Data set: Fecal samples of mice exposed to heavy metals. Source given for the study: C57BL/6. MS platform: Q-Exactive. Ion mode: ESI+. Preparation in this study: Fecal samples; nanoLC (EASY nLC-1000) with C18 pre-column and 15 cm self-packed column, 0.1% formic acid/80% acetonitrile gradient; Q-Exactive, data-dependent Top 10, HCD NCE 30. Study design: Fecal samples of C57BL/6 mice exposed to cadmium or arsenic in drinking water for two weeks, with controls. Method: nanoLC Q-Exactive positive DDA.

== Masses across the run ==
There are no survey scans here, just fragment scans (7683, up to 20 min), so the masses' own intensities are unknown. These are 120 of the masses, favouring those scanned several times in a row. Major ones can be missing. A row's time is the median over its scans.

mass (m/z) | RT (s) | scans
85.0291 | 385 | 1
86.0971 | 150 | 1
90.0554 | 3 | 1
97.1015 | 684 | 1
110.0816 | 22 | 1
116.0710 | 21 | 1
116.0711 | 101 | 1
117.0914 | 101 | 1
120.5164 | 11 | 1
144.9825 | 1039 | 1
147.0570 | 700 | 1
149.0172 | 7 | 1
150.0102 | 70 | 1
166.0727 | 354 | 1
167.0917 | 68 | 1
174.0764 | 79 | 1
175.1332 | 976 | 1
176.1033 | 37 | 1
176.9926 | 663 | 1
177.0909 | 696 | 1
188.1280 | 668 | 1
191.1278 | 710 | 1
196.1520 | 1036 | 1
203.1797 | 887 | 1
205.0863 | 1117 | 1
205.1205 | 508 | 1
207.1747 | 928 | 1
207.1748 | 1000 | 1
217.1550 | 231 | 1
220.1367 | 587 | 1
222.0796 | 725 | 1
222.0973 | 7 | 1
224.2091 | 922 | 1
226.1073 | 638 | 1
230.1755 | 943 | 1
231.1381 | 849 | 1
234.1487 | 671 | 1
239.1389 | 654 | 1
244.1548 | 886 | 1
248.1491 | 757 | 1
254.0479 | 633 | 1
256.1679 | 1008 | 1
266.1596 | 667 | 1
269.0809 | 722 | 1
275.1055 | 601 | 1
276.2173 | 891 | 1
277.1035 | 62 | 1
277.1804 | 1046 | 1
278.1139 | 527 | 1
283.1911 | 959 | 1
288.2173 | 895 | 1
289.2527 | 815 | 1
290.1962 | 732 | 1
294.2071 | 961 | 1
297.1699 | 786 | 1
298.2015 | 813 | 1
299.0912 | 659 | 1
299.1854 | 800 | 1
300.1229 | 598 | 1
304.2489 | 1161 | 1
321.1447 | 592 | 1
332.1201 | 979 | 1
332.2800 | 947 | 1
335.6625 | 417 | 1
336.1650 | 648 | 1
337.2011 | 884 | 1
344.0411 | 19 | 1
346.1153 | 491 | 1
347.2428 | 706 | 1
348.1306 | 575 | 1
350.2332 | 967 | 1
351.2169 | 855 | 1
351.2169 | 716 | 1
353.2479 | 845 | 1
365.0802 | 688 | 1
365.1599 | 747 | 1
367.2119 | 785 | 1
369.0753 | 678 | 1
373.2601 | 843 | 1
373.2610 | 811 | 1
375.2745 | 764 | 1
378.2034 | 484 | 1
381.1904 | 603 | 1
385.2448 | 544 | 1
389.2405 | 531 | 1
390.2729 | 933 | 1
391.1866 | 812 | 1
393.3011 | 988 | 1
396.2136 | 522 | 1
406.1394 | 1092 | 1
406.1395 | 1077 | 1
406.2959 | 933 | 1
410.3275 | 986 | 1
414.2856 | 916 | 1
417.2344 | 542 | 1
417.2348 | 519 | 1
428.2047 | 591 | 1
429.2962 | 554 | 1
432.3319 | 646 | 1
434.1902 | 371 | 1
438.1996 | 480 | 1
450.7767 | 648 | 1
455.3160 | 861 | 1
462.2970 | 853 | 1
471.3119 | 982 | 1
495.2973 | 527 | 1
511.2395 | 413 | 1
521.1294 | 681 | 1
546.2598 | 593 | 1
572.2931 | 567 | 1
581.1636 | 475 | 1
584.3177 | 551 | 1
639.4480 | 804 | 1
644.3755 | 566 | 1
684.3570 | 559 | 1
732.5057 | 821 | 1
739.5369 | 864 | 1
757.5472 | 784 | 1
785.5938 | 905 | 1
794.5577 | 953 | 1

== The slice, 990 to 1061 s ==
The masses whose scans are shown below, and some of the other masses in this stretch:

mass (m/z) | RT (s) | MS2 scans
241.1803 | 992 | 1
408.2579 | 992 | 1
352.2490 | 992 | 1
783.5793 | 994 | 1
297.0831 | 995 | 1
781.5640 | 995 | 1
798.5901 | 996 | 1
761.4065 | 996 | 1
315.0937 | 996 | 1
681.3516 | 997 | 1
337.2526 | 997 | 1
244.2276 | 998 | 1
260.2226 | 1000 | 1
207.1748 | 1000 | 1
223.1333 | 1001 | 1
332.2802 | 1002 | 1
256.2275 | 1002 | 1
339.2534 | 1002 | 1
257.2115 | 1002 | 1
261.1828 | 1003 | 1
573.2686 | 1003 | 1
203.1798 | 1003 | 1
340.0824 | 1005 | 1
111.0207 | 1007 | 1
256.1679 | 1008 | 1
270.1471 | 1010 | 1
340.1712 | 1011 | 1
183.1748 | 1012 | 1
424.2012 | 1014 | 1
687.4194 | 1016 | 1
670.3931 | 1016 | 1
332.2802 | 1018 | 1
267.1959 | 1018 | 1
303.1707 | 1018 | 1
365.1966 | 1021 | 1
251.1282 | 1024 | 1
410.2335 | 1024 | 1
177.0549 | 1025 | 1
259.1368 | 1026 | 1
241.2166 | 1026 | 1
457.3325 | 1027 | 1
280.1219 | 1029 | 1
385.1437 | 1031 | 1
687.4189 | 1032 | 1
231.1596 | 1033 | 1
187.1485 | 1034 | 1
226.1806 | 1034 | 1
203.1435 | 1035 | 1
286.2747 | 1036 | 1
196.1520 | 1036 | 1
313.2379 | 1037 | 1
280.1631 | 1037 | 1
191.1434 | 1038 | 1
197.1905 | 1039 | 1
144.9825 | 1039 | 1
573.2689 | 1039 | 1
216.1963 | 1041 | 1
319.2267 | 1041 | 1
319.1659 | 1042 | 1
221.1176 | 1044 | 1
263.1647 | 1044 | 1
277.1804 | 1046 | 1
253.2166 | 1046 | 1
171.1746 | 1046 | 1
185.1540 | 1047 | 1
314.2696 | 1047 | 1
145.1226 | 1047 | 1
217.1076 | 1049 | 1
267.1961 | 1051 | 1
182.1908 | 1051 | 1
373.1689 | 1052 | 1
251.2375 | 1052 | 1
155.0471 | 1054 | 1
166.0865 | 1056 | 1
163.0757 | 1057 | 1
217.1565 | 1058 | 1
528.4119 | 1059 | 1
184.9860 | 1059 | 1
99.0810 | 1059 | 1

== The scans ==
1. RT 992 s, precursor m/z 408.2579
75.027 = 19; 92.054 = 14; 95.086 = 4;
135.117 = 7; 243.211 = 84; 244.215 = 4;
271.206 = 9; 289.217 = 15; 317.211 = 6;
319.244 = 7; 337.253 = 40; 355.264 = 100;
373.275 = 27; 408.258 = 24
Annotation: Tentative composition C23H38NO3S+.

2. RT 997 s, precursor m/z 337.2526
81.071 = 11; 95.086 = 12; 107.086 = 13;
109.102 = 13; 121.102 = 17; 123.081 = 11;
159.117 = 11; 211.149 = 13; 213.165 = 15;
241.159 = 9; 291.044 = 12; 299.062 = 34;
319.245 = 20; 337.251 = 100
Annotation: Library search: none. Formula: undetermined. Fragments with one fitting formula: 159.117 C12H15+, 123.081 C8H11O+, 121.102 C9H13+, 109.102 C8H13+, 107.086 C8H11+, 95.086 C7H11+, 81.071 C6H9+.

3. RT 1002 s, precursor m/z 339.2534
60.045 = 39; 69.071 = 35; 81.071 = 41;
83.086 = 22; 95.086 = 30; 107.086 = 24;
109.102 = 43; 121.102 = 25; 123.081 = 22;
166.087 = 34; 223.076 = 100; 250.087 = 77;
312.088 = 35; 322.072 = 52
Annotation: Ion formula C20H35O4+; adduct and structure open. Confidence 1.00.
Peak assignments:
  m/z 69.071 C5H9+
  m/z 81.071 C6H9+
  m/z 83.086 C6H11+
  m/z 95.086 C7H11+
  m/z 107.086 C8H11+
  m/z 109.102 C8H13+
  m/z 121.102 C9H13+
  m/z 123.081 C8H11O+

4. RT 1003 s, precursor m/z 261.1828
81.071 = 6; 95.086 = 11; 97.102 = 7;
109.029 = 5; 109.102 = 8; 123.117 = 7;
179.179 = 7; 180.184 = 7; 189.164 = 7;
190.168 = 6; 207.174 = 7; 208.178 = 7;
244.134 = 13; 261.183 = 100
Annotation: Ion formula C15H26NaO2+; adduct and structure open. This ion alone may not settle the call. Confidence 0.93.
Peak assignments:
  m/z 81.071 C6H9+
  m/z 95.086 C7H11+
  m/z 97.102 C7H13+
  m/z 109.102 C8H13+
  m/z 123.117 C9H15+
  m/z 179.179 C13H23+
  m/z 189.164 C14H21+
  m/z 261.183 C15H26NaO2+ (precursor)

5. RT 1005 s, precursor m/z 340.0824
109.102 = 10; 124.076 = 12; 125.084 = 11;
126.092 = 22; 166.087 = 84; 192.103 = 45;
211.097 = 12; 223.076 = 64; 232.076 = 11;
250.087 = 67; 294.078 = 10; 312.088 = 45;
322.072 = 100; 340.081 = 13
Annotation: C18H14NO6+; most likely C18H13NO6 as [M+H]+. No structure assigned. Confidence 0.80.
Peak assignments:
  m/z 223.076 C15H11O2+
  m/z 232.076 C16H10NO+
  m/z 250.087 C16H12NO2+
  m/z 294.078 C17H12NO4+
  m/z 312.088 C17H14NO5+
  m/z 322.072 C18H12NO5+
  m/z 340.081 C18H14NO6+ (precursor)
Chance of each structure for C18H13NO6 [M+H]+:
  O=C(O)c1ccc2c(c1)C(=O)N(C(Cc1ccccc1)C(=O)O)C2=O: 0.18
  3,4-bis(4-hydroxyphenyl)-1H-pyrrole-2,5-dicarboxylic acid, O=C(O)c1[nH]c(C(=O)O)c(-c2ccc(O)cc2)c1-c1ccc(O)cc1: 0.10
  none of these: 0.72

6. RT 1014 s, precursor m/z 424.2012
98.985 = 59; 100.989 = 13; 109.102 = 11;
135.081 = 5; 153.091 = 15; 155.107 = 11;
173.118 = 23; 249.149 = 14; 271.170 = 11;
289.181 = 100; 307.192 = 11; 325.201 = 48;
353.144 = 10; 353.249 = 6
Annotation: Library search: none. Tentative formulas, best first: C20H31N3O5P+, score 0.13. Fragments with one fitting formula: 109.102 C8H13+.

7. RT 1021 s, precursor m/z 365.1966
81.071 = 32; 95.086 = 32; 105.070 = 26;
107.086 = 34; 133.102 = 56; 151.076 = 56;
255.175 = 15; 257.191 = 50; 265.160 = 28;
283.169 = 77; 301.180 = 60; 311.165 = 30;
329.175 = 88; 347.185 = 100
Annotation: C20H29O6+; most likely C20H28O6 as [M+H]+. No structure assigned. Confidence 0.89.
Peak assignments:
  m/z 81.071 C6H9+
  m/z 95.086 C7H11+
  m/z 105.070 C8H9+
  m/z 107.086 C8H11+
  m/z 133.102 C10H13+
  m/z 151.076 C9H11O2+
  m/z 255.175 C18H23O+
  m/z 257.191 C18H25O+
  m/z 265.160 C19H21O+
  m/z 283.169 C19H23O2+
  m/z 301.180 C19H25O3+
  m/z 311.165 C20H23O3+
  m/z 329.175 C20H25O4+

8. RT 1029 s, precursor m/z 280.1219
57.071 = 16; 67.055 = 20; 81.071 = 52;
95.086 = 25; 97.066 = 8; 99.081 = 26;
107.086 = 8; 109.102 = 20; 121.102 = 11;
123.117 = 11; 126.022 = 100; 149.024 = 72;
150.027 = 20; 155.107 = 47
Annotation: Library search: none. Tentative formulas, best first: C11H22NO5S+, score 0.78. If right, neutral C11H21NO5S, [M+H]+. Assuming C11H22NO5S+: fragment formulas: 155.107 C9H15O2+, 149.024 C8H5O3+, 126.022 C2H8NO3S+, 123.117 C9H15+, 121.102 C9H13+, 109.102 C8H13+, 107.086 C8H11+, 99.081 C6H11O+, 97.066 C6H9O+, 95.086 C7H11+, 81.071 C6H9+, 67.055 C5H7+, 57.071 C4H9+.

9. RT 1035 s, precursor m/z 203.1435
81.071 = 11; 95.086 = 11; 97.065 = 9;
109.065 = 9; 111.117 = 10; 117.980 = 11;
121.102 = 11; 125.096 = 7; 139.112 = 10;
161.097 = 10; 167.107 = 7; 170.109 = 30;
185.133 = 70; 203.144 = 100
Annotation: Ion formula C14H19O+; adduct and structure open. Confidence 0.94.
Peak assignments:
  m/z 81.071 C6H9+
  m/z 95.086 C7H11+
  m/z 97.065 C6H9O+
  m/z 109.065 C7H9O+
  m/z 111.117 C8H15+
  m/z 121.102 C9H13+
  m/z 125.096 C8H13O+
  m/z 139.112 C9H15O+
  m/z 161.097 C11H13O+
  m/z 170.109 C13H14+•
  m/z 185.133 C14H17+
  m/z 203.144 C14H19O+ (precursor)
Chance of each structure for C14H18O [M+H]+:
  CC1(C)C2C=CC3C24CCC2OCC1C234: 0.05
  C=C1C2C3C4OC3(C)C1C4C21CCCC1: 0.04
  7,9,9-trimethyltetracyclo[4.3.2.01,5.05,7]undec-10-en-8-one, CC1(C)C(=O)C2(C)C3C=CC14CCCC324: 0.03
  none of these: 0.88

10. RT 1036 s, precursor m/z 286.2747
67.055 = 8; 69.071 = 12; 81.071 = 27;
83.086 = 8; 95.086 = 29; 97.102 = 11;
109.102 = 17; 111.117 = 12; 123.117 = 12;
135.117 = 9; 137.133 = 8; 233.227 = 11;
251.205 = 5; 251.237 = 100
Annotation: C17H36NO2+; most likely C17H32O2 as [M+NH4]+. No structure assigned. Confidence 0.98.
Peak assignments:
  m/z 67.055 C5H7+
  m/z 69.071 C5H9+
  m/z 81.071 C6H9+
  m/z 83.086 C6H11+
  m/z 95.086 C7H11+
  m/z 97.102 C7H13+
  m/z 109.102 C8H13+
  m/z 111.117 C8H15+
  m/z 123.117 C9H15+
  m/z 135.117 C10H15+
  m/z 137.133 C10H17+
  m/z 233.227 C17H29+
  m/z 251.237 C17H31O+
Chance of each structure for C17H32O2 [M+NH4]+:
  pentadec-14-enyl acetate, C=CCCCCCCCCCCCCCOC(C)=O: 0.06
  16-oxoheptadecanal, CC(=O)CCCCCCCCCCCCCCC=O: 0.04
  none of these: 0.90

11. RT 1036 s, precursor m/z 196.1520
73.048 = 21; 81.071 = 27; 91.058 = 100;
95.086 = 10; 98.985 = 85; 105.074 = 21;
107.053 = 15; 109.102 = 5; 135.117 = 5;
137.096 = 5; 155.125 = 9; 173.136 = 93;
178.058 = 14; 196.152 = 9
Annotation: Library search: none. Formula: undetermined.

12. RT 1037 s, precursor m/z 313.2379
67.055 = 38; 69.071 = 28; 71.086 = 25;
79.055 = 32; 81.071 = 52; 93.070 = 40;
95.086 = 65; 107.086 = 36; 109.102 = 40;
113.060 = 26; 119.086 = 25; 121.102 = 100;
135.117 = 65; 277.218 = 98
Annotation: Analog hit: FA 18:3;O | [M+H]+ | delta +18.0106 | +H2O. Ion formula C18H33O4+. Likely change: water added: a hydrated form, or a less dehydrated ion of the same compound. The link is tentative.
Peak assignments:
  m/z 67.055 C5H7+
  m/z 69.071 C5H9+
  m/z 71.086 C5H11+
  m/z 79.055 C6H7+
  m/z 81.071 C6H9+
  m/z 93.070 C7H9+
  m/z 95.086 C7H11+
  m/z 107.086 C8H11+
  m/z 109.102 C8H13+
  m/z 113.060 C6H9O2+
  m/z 119.086 C9H11+
  m/z 121.102 C9H13+
  m/z 135.117 C10H15+
  m/z 277.218 C18H29O2+

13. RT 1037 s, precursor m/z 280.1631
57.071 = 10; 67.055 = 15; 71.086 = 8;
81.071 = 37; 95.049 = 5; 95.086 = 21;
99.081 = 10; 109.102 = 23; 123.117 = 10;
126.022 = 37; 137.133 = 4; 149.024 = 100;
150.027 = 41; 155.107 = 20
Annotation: C16H23O4+; most likely C16H22O4 as [M+H]+. No structure assigned. What was isolated is the M+1 isotope of that ion. Confidence 0.91.

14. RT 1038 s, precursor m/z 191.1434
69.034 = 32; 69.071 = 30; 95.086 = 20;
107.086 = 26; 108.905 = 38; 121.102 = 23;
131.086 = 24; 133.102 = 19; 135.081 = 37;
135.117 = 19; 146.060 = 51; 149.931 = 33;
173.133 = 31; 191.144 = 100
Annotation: Ion formula C13H19O+; adduct and structure open. This scan alone may not settle the call. Confidence 0.91.
Peak assignments:
  m/z 69.034 C4H5O+
  m/z 69.071 C5H9+
  m/z 95.086 C7H11+
  m/z 107.086 C8H11+
  m/z 121.102 C9H13+
  m/z 131.086 C10H11+
  m/z 133.102 C10H13+
  m/z 135.081 C9H11O+
  m/z 135.117 C10H15+
  m/z 173.133 C13H17+
  m/z 191.144 C13H19O+ (precursor)
Chance of each structure for C13H18O [M+H]+:
  4-(2,6,6-trimethylcyclohex-2-en-1-ylidene)but-3-en-2-one, CC(=O)C=C=C1C(C)=CCCC1(C)C: 0.15
  Damascenone, CC=CC(=O)C1=C(C)C=CCC1(C)C: 0.11
  none of these: 0.74

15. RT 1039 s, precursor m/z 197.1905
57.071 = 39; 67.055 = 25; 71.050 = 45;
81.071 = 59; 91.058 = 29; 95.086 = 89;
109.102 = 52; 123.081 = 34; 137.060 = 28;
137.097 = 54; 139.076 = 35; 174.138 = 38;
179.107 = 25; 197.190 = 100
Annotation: C13H25O+; most likely C13H24O as [M+H]+. No structure assigned. Confidence 0.91.
Peak assignments:
  m/z 57.071 C4H9+
  m/z 67.055 C5H7+
  m/z 71.050 C4H7O+
  m/z 81.071 C6H9+
  m/z 95.086 C7H11+
  m/z 109.102 C8H13+
  m/z 197.190 C13H25O+ (precursor)

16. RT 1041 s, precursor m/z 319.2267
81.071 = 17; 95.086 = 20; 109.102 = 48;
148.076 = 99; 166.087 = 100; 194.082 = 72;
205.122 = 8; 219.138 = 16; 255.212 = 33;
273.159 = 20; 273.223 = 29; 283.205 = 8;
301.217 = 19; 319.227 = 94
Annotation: Ion formula C20H31O3+; adduct and structure open. This scan alone may not settle the call. Much of the strong signal is not assigned to this ion.

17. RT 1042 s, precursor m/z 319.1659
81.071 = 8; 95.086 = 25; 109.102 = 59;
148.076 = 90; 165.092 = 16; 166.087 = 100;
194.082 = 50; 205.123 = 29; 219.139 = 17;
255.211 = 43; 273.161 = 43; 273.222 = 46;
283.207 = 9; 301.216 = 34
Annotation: Tentative composition C17H23N2O4+. Confidence 0.83.
Peak assignments:
  m/z 81.071 C6H9+
  m/z 95.086 C7H11+
  m/z 109.102 C8H13+
  m/z 148.076 C9H10NO+
  m/z 165.092 C10H13O2+
  m/z 166.087 C9H12NO2+
  m/z 194.082 C10H12NO3+
  m/z 205.123 C13H17O2+
  m/z 219.139 C14H19O2+
  m/z 273.161 C16H21N2O2+

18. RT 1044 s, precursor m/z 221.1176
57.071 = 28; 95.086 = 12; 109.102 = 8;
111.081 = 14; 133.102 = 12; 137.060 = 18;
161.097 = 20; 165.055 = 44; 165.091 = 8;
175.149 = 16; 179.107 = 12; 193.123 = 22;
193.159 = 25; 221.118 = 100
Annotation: Ion formula C13H17O3+; adduct and structure open. Confidence 1.00.
Peak assignments:
  m/z 57.071 C4H9+
  m/z 95.086 C7H11+
  m/z 109.102 C8H13+
  m/z 111.081 C7H11O+
  m/z 133.102 C10H13+
  m/z 137.060 C8H9O2+
  m/z 161.097 C11H13O+
  m/z 165.055 C9H9O3+
  m/z 165.091 C10H13O2+
  m/z 179.107 C11H15O2+
  m/z 193.123 C12H17O2+
  m/z 221.118 C13H17O3+ (precursor)

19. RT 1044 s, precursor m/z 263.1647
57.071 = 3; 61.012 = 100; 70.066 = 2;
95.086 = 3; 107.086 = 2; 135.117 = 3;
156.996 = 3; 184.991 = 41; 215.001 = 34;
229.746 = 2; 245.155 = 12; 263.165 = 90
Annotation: Ion formula C16H23O3+; adduct and structure open. This scan alone may not settle the call. Much of the strong signal is not assigned to this ion.

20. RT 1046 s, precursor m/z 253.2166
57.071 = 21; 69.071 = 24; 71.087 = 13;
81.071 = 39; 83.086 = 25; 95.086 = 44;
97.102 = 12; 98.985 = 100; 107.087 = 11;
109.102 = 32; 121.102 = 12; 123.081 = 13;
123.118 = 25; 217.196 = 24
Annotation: Ion formula C16H29O2+; adduct and structure open. Confidence 1.00.
Peak assignments:
  m/z 57.071 C4H9+
  m/z 69.071 C5H9+
  m/z 71.087 C5H11+
  m/z 81.071 C6H9+
  m/z 83.086 C6H11+
  m/z 95.086 C7H11+
  m/z 97.102 C7H13+
  m/z 107.087 C8H11+
  m/z 109.102 C8H13+
  m/z 121.102 C9H13+
  m/z 123.081 C8H11O+
  m/z 123.118 C9H15+
  m/z 217.196 C16H25+

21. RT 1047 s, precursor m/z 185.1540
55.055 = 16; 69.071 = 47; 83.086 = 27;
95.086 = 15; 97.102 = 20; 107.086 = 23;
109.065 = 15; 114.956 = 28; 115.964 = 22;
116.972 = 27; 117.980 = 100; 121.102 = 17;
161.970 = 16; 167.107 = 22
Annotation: C11H21O2+; most likely C11H20O2 as [M+H]+. No structure assigned.

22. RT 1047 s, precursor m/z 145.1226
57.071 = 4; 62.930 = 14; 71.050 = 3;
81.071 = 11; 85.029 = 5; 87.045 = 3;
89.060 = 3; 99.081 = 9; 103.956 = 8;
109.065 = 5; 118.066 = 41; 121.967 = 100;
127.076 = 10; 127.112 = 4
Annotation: C8H17O2+; most likely C8H16O2 as [M+H]+. No structure assigned. Much of the strong signal is not assigned to this ion.

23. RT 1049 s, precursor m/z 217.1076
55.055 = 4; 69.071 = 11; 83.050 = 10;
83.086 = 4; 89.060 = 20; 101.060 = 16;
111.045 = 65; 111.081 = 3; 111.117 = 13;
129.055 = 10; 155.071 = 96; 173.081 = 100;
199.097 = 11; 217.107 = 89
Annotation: [M+H]+ of C10H16O5; best candidate, uncertain: Lactone G (AA-DEG), O=C1CCCCC(=O)OCCOCCO1. Confidence 0.66.
Peak assignments:
  m/z 69.071 C5H9+
  m/z 83.050 C5H7O+
  m/z 89.060 C4H9O2+
  m/z 101.060 C5H9O2+
  m/z 111.045 C6H7O2+
  m/z 111.117 C8H15+
  m/z 129.055 C6H9O3+
  m/z 155.071 C8H11O3+
  m/z 173.081 C8H13O4+
  m/z 199.097 C10H15O4+
  m/z 217.107 C10H17O5+ (precursor)
Chance of each structure:
  Lactone G (AA-DEG), O=C1CCCCC(=O)OCCOCCO1 as [M+H]+: 0.66
  bis(2-hydroxyethyl) hexanedioate, O=C(CCCCC(=O)OCCO)OCCO as [M+H-H2O]+: 0.07
  6-[2-(2-hydroxyethoxy)ethoxy]-6-oxohexanoic acid, O=C(O)CCCCC(=O)OCCOCCO as [M+H-H2O]+: 0.06
  none of these: 0.21

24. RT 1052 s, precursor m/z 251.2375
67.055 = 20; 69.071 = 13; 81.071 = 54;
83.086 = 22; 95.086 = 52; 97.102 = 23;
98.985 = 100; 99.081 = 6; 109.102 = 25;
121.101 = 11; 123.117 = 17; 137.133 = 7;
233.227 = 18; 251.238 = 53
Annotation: Ion formula C17H31O+; adduct and structure open. Confidence 1.00.
Peak assignments:
  m/z 67.055 C5H7+
  m/z 69.071 C5H9+
  m/z 81.071 C6H9+
  m/z 83.086 C6H11+
  m/z 95.086 C7H11+
  m/z 97.102 C7H13+
  m/z 99.081 C6H11O+
  m/z 109.102 C8H13+
  m/z 121.101 C9H13+
  m/z 123.117 C9H15+
  m/z 137.133 C10H17+
  m/z 233.227 C17H29+
  m/z 251.238 C17H31O+ (precursor)

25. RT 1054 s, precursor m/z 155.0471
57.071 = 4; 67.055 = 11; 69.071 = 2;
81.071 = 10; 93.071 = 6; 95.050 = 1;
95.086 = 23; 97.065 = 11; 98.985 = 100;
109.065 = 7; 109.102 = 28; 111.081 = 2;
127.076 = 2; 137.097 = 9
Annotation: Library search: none. Tentative formulas, best first: C4H12O4P+, score 0.35. Precursor loses C4H8 to 98.985. Fragments with one fitting formula: 67.055 C5H7+.

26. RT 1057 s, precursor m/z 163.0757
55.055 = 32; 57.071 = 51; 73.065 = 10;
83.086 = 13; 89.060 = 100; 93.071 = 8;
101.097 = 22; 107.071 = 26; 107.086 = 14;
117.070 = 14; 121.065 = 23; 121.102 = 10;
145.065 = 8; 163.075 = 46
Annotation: Ion formula C10H11O2+; adduct and structure open.

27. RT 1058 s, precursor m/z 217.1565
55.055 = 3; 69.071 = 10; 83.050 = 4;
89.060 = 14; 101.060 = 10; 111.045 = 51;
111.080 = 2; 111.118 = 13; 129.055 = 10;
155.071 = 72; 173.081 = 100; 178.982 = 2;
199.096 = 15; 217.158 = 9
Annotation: Ion formula C13H22NaO+; adduct and structure open. This ion alone may not settle the call. Much of the strong signal is not assigned to this ion.

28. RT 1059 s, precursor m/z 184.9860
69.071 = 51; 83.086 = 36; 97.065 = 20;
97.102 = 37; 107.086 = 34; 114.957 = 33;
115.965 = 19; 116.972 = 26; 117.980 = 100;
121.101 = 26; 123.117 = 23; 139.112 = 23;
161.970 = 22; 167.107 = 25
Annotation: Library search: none. Formula: undetermined.

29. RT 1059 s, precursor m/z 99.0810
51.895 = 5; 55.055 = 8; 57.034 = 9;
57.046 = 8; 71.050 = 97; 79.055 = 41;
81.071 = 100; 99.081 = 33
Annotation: C6H11O+; most likely C6H10O as [M+H]+. No structure assigned. Confidence 0.79.
Peak assignments:
  m/z 55.055 C4H7+
  m/z 57.034 C3H5O+
  m/z 71.050 C4H7O+
  m/z 81.071 C6H9+
  m/z 99.081 C6H11O+ (precursor)
Chance of each structure for C6H10O [M+H]+:
  1-cyclopropylprop-1-en-1-ol, CC=C(O)C1CC1: 0.13
  none of these: 0.87

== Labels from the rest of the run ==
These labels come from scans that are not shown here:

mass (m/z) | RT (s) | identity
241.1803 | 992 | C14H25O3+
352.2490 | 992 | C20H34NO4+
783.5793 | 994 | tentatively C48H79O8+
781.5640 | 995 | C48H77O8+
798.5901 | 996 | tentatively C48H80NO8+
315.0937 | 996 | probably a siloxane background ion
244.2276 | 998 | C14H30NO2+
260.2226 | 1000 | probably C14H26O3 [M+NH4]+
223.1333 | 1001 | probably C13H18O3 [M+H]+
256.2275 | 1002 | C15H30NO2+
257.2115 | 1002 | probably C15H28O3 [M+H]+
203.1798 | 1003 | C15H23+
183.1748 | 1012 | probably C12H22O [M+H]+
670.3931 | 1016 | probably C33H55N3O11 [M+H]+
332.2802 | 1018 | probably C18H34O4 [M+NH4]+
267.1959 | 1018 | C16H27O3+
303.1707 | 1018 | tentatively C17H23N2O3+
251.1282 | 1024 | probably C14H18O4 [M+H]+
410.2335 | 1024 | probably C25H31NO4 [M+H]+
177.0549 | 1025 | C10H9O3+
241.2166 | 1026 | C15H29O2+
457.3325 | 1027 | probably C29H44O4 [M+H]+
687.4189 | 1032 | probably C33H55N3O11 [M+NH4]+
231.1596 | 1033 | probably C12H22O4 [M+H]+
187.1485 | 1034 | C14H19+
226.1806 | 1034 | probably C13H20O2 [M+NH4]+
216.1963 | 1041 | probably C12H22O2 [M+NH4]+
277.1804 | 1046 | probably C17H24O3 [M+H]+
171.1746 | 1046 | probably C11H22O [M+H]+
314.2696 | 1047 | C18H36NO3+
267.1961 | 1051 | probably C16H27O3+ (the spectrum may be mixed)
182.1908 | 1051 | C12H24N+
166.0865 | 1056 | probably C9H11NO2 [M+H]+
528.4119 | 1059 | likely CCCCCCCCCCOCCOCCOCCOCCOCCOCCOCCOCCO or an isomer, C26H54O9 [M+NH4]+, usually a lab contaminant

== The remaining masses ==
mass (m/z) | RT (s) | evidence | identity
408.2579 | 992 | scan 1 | tentatively C23H38NO3S+
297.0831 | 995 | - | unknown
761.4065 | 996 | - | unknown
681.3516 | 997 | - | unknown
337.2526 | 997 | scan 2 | unknown
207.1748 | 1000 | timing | probably [M+H-2H2O]+ of the molecule that gives 260.2226 (C14H26O3)
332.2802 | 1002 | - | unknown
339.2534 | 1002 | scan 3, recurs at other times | C20H35O4+ (perhaps background, or a peak's tail)
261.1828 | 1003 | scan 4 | probably C15H26NaO2+
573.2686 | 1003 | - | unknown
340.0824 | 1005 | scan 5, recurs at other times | probably C18H13NO6 [M+H]+ (perhaps background, or a peak's tail)
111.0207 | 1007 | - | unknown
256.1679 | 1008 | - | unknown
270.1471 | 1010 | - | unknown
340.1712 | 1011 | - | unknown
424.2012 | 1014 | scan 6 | unknown
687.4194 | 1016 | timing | probably [M+NH4]+ of the molecule that gives 670.3931 (C33H55N3O11)
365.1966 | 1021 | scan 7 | probably C20H28O6 [M+H]+
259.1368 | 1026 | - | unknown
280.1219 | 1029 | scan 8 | unknown
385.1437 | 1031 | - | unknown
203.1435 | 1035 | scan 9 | C14H19O+
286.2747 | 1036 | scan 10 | probably C17H32O2 [M+NH4]+
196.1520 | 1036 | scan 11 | unknown
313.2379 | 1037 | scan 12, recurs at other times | C18H33O4+ (perhaps background, or a peak's tail)
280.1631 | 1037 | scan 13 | perhaps an isotope peak of C16H23O4+
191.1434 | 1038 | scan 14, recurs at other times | probably C13H19O+ (perhaps background, or a peak's tail)
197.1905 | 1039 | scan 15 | probably C13H24O [M+H]+
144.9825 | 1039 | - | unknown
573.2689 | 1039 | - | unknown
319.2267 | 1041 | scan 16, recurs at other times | probably C20H31O3+ (the spectrum may be mixed) (perhaps background, or a peak's tail)
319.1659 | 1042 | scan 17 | tentatively C17H23N2O4+
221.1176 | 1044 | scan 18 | C13H17O3+
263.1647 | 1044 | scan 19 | probably C16H23O3+ (the spectrum may be mixed)
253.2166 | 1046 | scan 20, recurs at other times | C16H29O2+ (perhaps background, or a peak's tail)
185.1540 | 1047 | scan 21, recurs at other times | probably C11H20O2 [M+H]+ (perhaps background, or a peak's tail)
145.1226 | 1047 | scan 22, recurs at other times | probably C8H16O2 [M+H]+ (the spectrum may be mixed) (perhaps background, or a peak's tail)
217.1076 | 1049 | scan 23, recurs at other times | tentatively Lactone G (AA-DEG), C10H16O5 [M+H]+, usually a lab contaminant (perhaps background, or a peak's tail)
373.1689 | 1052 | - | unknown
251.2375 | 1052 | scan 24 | C17H31O+
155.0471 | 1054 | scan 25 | unknown
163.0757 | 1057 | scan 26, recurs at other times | probably C10H11O2+ (perhaps background, or a peak's tail)
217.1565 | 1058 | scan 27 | probably C13H22NaO+ (the spectrum may be mixed)
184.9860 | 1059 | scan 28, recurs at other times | unknown (perhaps background, or a peak's tail)
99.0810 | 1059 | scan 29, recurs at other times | probably C6H10O [M+H]+ (perhaps background, or a peak's tail)

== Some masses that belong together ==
- At 1000 s, 2 masses probably come from one molecule, C14H26O3: 260.2226 [M+NH4]+ and 207.1748 [M+H-2H2O]+.
- At 1016 s, 2 masses probably come from one molecule, C33H55N3O11: 670.3931 [M+H]+ and 687.4194 [M+NH4]+.